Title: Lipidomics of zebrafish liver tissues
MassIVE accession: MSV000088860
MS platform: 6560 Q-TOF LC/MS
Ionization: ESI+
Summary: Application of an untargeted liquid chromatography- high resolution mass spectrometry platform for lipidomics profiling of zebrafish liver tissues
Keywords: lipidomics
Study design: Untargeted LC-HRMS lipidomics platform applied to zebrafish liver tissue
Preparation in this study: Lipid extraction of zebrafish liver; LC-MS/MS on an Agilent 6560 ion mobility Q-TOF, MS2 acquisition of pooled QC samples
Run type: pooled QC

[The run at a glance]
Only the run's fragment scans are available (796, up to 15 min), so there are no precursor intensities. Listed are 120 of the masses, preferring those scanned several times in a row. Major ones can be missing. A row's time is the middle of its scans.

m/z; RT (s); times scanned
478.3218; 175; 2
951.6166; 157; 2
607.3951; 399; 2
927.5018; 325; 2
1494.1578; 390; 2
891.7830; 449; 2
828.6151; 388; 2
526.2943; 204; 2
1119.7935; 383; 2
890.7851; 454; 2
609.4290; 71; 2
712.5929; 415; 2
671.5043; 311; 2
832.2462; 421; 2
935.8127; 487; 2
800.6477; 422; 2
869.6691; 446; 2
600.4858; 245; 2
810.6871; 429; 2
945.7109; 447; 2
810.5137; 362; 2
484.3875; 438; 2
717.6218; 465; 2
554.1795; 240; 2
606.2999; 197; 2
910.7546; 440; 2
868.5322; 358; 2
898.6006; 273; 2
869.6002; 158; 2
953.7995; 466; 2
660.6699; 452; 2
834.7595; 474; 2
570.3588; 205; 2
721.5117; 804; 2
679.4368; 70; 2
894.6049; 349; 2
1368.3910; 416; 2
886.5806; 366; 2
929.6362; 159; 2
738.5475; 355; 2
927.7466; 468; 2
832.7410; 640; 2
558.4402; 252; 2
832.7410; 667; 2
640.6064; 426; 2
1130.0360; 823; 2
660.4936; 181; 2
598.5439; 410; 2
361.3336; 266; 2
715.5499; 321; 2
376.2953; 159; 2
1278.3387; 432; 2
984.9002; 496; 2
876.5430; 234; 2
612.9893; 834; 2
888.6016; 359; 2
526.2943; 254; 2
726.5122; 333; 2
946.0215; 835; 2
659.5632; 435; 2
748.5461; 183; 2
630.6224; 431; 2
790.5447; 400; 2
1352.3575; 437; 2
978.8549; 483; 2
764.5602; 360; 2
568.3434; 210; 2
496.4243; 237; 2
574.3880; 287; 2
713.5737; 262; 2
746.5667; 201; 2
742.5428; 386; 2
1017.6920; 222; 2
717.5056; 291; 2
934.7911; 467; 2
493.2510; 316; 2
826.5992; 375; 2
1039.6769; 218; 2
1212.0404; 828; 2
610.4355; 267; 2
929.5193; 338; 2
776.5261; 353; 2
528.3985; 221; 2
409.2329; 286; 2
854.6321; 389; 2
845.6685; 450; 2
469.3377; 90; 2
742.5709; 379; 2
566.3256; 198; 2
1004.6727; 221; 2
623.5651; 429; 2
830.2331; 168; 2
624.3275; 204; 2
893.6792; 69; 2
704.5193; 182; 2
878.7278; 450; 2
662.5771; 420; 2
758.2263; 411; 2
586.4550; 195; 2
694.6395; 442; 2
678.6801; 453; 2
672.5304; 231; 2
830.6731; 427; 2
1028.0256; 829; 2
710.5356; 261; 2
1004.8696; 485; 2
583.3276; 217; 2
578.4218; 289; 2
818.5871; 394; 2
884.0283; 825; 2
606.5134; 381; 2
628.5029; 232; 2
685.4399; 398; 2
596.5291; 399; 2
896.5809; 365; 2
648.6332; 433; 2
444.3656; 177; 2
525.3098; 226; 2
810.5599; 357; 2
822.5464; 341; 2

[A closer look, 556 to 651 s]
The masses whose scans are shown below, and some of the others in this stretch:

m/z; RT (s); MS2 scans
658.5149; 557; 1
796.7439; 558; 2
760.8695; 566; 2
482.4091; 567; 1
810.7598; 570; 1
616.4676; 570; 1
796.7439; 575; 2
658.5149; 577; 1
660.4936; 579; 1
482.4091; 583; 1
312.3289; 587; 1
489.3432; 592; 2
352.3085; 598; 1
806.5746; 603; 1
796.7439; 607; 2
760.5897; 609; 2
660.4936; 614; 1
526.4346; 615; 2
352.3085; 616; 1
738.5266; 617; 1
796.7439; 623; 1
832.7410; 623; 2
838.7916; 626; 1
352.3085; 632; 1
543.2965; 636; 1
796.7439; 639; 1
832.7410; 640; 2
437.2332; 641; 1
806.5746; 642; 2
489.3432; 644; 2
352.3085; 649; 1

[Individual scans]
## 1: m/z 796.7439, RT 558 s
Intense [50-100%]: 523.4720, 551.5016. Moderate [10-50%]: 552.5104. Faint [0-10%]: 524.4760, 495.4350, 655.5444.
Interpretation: Assigned ions: 551.5016 C35H67O4+, 523.4720 C33H63O4+. Lipid: TG 46:0 (C49H94O6, [M+NH4]+).

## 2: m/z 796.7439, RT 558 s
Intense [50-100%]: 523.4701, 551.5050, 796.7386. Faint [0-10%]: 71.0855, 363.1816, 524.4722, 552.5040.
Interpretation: Lipid: TG 46:0 (C49H94O6, [M+NH4]+).

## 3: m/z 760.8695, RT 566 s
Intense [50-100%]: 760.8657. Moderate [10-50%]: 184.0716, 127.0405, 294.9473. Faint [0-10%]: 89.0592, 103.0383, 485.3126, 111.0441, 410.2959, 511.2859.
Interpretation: Low-mass fragments fit 103.0383 C4H7O3+, 89.0592 C4H9O2+. Commonly read as 89.0592 (polyethylene glycol unit), though other structures fit.

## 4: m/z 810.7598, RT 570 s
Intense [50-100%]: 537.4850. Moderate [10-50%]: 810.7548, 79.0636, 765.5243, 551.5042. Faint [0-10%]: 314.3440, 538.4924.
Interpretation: Peaks explained: 551.5042 C35H67O4+, 537.4850 C34H65O4+. Lipid: TG 47:0 (C50H96O6, [M+NH4]+).

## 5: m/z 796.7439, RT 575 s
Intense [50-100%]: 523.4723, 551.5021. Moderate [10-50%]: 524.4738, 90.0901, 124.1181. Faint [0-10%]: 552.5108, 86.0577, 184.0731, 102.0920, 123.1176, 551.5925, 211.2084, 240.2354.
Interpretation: Peaks explained: 551.5021 C35H67O4+, 523.4723 C33H63O4+. Composition C49H98NO6+; not identified further. (p = 1.00)

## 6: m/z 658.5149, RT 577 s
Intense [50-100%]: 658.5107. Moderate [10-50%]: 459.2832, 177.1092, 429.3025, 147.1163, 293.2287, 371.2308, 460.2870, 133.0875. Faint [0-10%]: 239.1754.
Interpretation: Ion formula probably C33H72NO11+. This scan alone may not settle the call.

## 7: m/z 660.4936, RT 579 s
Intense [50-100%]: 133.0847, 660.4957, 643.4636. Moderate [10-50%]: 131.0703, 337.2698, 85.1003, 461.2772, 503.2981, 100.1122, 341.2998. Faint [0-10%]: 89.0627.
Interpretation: Assigned product ions: 643.4636 C36H64N2NaO6+, 131.0703 C6H11O3+, 85.1003 C6H13+. Best formula C36H67N3O6 as [M+Na]+; not identified further.

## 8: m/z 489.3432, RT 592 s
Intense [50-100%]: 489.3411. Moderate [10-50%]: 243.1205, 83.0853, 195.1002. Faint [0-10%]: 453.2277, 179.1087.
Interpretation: Ion C24H50NaO8+, likely [M+Na]+ of C24H50O8; structure open. This ion alone may not settle the call. (p = 0.82)

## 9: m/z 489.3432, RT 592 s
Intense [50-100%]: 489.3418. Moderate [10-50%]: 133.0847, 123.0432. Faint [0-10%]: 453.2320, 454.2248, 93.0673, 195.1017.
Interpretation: Ion formula probably C24H50NaO8+. This ion alone may not settle the call.

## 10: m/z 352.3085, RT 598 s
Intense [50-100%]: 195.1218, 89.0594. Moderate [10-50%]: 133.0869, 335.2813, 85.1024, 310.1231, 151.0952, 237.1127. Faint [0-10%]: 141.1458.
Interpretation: Assigned product ions: 195.1218 C8H19O5+, 151.0952 C6H15O4+. Ion C18H42NO5+, likely [M+NH4]+ of C18H38O5; structure open. (p = 0.96).
Structure candidates for C18H38O5 [M+NH4]+, most likely first: 2-[2-[2-(2-decoxyethoxy)ethoxy]ethoxy]ethanol, CCCCCCCCCCOCCOCCOCCOCCO (0.20); 2-[2-[2-[2-(8-methylnonoxy)ethoxy]ethoxy]ethoxy]ethanol, CC(C)CCCCCCCOCCOCCOCCOCCO (0.05); not listed (0.75)

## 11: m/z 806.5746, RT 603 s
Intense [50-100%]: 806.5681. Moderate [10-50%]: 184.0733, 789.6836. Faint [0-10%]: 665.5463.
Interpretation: Ion C46H81NO8P+, likely [M+H]+ of C46H80NO8P; structure open. (p = 0.84) Likely class: Glycerophospholipids.

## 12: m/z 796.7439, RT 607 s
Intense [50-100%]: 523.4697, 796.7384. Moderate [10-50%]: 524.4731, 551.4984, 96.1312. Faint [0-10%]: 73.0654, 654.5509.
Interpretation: Assigned product ions: 523.4697 C33H63O4+, 73.0654 C4H9O+. Lipid: TG 46:0 (C49H94O6, [M+NH4]+).

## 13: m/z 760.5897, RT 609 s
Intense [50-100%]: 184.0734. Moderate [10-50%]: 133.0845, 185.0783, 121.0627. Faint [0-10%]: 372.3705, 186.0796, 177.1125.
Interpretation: PC 34:1, C42H82NO8P, [M+H]+; phosphatidylcholine by its class-specific fragments.

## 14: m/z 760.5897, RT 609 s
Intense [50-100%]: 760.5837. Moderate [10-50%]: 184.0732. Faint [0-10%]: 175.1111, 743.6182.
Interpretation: Peaks explained: 184.0732 C5H15NO4P+, 175.1111 C12H15O+. Ion C42H83NO8P+, likely [M+H]+ of C42H82NO8P; structure open. (p = 0.89)

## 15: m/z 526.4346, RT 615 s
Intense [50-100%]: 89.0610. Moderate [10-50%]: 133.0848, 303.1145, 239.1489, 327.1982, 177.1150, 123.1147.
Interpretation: Composition C27H60NO8+; not identified further. This scan alone may not settle the call.

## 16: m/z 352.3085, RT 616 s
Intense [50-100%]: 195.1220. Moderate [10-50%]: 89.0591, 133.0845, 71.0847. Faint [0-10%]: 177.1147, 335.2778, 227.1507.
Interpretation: Fragment formulas: 335.2778 C18H39O5+, 195.1220 C8H19O5+, 71.0847 C5H11+. Tentatively 2-[2-[2-(2-decoxyethoxy)ethoxy]ethoxy]ethanol, CCCCCCCCCCOCCOCCOCCOCCO or a related isomer (C18H38O5, [M+NH4]+). (p = 0.51). Likely class: Organooxygen compounds.
Structure candidates for C18H38O5 [M+NH4]+, most likely first: 2-[2-[2-(2-decoxyethoxy)ethoxy]ethoxy]ethanol, CCCCCCCCCCOCCOCCOCCOCCO (0.29); 2-[2-[2-[2-(2-methylnonoxy)ethoxy]ethoxy]ethoxy]ethanol, CCCCCCCC(C)COCCOCCOCCOCCO (0.06); 2-[2-[2-[2-(8-methylnonoxy)ethoxy]ethoxy]ethoxy]ethanol, CC(C)CCCCCCCOCCOCCOCCOCCO (0.06); 2-[2-[2-[2-(2-propylheptoxy)ethoxy]ethoxy]ethoxy]ethanol, CCCCCC(CCC)COCCOCCOCCOCCO (0.04); not listed (0.55)

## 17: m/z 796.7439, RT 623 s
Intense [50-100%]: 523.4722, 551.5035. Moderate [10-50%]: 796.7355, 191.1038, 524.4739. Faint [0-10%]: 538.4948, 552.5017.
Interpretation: Assigned product ions: 552.5017 C34H66NO4+, 551.5035 C35H67O4+, 523.4722 C33H63O4+. triacylglycerol; TG 46:0; C49H94O6; [M+NH4]+.

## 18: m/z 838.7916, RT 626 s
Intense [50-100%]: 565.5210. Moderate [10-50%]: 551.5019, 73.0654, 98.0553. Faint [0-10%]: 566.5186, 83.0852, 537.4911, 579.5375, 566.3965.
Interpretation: Assigned product ions: 565.5210 C36H69O4+, 551.5019 C35H67O4+. [M+NH4]+ of TG 49:0, C52H100O6 (rule-based lipid annotation). Sum composition; the individual chains are not resolved.

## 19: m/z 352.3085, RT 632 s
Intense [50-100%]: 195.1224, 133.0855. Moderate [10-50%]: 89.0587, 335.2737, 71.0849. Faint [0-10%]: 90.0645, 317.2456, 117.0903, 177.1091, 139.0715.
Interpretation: Fragment formulas: 195.1224 C8H19O5+, 117.0903 C6H13O2+, 71.0849 C5H11+. Ion C18H42NO5+, likely [M+NH4]+ of C18H38O5; structure open. (p = 0.94).
Structure candidates for C18H38O5 [M+NH4]+, most likely first: 2-[2-[2-(2-decoxyethoxy)ethoxy]ethoxy]ethanol, CCCCCCCCCCOCCOCCOCCOCCO (0.19); 2-[2-[2-[2-(8-methylnonoxy)ethoxy]ethoxy]ethoxy]ethanol, CC(C)CCCCCCCOCCOCCOCCOCCO (0.05); not listed (0.76)

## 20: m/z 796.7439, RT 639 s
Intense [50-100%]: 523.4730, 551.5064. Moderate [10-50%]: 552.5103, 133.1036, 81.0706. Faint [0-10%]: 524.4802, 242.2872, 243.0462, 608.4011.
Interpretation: Peaks explained: 551.5064 C35H67O4+, 523.4730 C33H63O4+, 81.0706 C6H9+. Lipid: TG 46:0 (C49H94O6, [M+NH4]+).

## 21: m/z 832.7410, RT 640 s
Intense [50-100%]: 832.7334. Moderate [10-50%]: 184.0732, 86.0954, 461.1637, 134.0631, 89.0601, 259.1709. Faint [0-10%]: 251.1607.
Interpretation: Ion formula probably C48H100N2O6P+. What was isolated is the M+1 isotope of that ion. (p = 0.51)

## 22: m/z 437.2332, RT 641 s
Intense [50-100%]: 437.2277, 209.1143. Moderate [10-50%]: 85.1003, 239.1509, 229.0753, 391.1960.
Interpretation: Low-mass fragments fit 85.1003 C6H13+. Formula candidates: C22H33N2O7+ 0.10.

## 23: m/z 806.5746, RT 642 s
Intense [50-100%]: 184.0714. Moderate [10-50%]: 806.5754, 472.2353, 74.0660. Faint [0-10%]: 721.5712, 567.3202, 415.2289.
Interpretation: Fragments are those of a phosphatidylcholine. Mass fits PC 38:6, C46H80NO8P, as [M+H]+.

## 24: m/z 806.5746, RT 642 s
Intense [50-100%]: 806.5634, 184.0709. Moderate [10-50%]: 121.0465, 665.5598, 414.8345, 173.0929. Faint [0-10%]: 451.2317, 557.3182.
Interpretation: Ion formula probably C46H81NO8P+. This scan alone may not settle the call.

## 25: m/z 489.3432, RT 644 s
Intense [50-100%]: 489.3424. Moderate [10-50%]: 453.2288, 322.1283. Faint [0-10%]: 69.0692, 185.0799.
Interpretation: Ion formula probably C24H50NaO8+. This ion alone may not settle the call.

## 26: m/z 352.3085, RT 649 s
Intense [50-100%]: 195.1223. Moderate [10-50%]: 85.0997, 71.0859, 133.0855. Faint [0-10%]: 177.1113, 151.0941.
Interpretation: Assigned product ions: 195.1223 C8H19O5+, 71.0859 C5H11+. Tentatively 2-[2-[2-(2-decoxyethoxy)ethoxy]ethoxy]ethanol, CCCCCCCCCCOCCOCCOCCOCCO or a related isomer (C18H38O5, [M+NH4]+). (p = 0.65)

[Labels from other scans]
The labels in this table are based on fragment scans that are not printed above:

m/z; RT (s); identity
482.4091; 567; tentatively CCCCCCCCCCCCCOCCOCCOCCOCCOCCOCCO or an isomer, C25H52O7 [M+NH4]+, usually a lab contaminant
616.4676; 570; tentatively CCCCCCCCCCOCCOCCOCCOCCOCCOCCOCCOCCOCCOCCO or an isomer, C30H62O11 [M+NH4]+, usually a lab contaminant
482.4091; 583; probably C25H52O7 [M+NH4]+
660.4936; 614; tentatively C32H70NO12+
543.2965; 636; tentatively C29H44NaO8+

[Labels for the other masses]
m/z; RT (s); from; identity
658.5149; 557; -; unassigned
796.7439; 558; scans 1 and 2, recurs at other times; TG 46:0, C49H94O6 [M+NH4]+ (perhaps background, or a peak's tail)
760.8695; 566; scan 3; unassigned
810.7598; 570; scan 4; TG 47:0, C50H96O6 [M+NH4]+
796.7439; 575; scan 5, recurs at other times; C49H98NO6+ (perhaps background, or a peak's tail)
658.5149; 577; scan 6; tentatively C33H72NO11+
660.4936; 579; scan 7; probably C36H67N3O6 [M+Na]+
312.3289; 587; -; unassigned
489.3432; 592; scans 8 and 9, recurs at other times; probably C24H50O8 [M+Na]+ (perhaps background, or a peak's tail)
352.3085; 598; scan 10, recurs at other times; probably C18H38O5 [M+NH4]+ (perhaps background, or a peak's tail)
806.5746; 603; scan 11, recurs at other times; probably C46H80NO8P [M+H]+ (perhaps background, or a peak's tail)
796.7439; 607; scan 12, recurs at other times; TG 46:0, C49H94O6 [M+NH4]+ (perhaps background, or a peak's tail)
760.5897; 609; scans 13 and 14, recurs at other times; PC 34:1, C42H82NO8P [M+H]+ (perhaps background, or a peak's tail)
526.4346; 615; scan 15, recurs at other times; probably C27H60NO8+ (perhaps background, or a peak's tail)
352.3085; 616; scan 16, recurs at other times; tentatively 2-[2-[2-(2-decoxyethoxy)ethoxy]ethoxy]ethanol or an isomer, C18H38O5 [M+NH4]+, usually a lab contaminant (perhaps background, or a peak's tail)
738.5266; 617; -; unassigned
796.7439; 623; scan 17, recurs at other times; TG 46:0, C49H94O6 [M+NH4]+ (perhaps background, or a peak's tail)
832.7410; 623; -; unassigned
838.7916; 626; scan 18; TG 49:0, C52H100O6 [M+NH4]+
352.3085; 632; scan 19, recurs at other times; probably C18H38O5 [M+NH4]+ (perhaps background, or a peak's tail)
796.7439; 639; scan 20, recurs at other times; TG 46:0, C49H94O6 [M+NH4]+ (perhaps background, or a peak's tail)
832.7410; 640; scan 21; perhaps an isotope peak of C48H100N2O6P+
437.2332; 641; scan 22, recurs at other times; unassigned (perhaps background, or a peak's tail)
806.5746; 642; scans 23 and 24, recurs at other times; PC 38:6, C46H80NO8P [M+H]+ (perhaps background, or a peak's tail)
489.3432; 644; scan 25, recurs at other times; tentatively C24H50NaO8+ (perhaps background, or a peak's tail)
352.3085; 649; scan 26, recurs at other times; tentatively 2-[2-[2-(2-decoxyethoxy)ethoxy]ethoxy]ethanol or an isomer, C18H38O5 [M+NH4]+, usually a lab contaminant (perhaps background, or a peak's tail)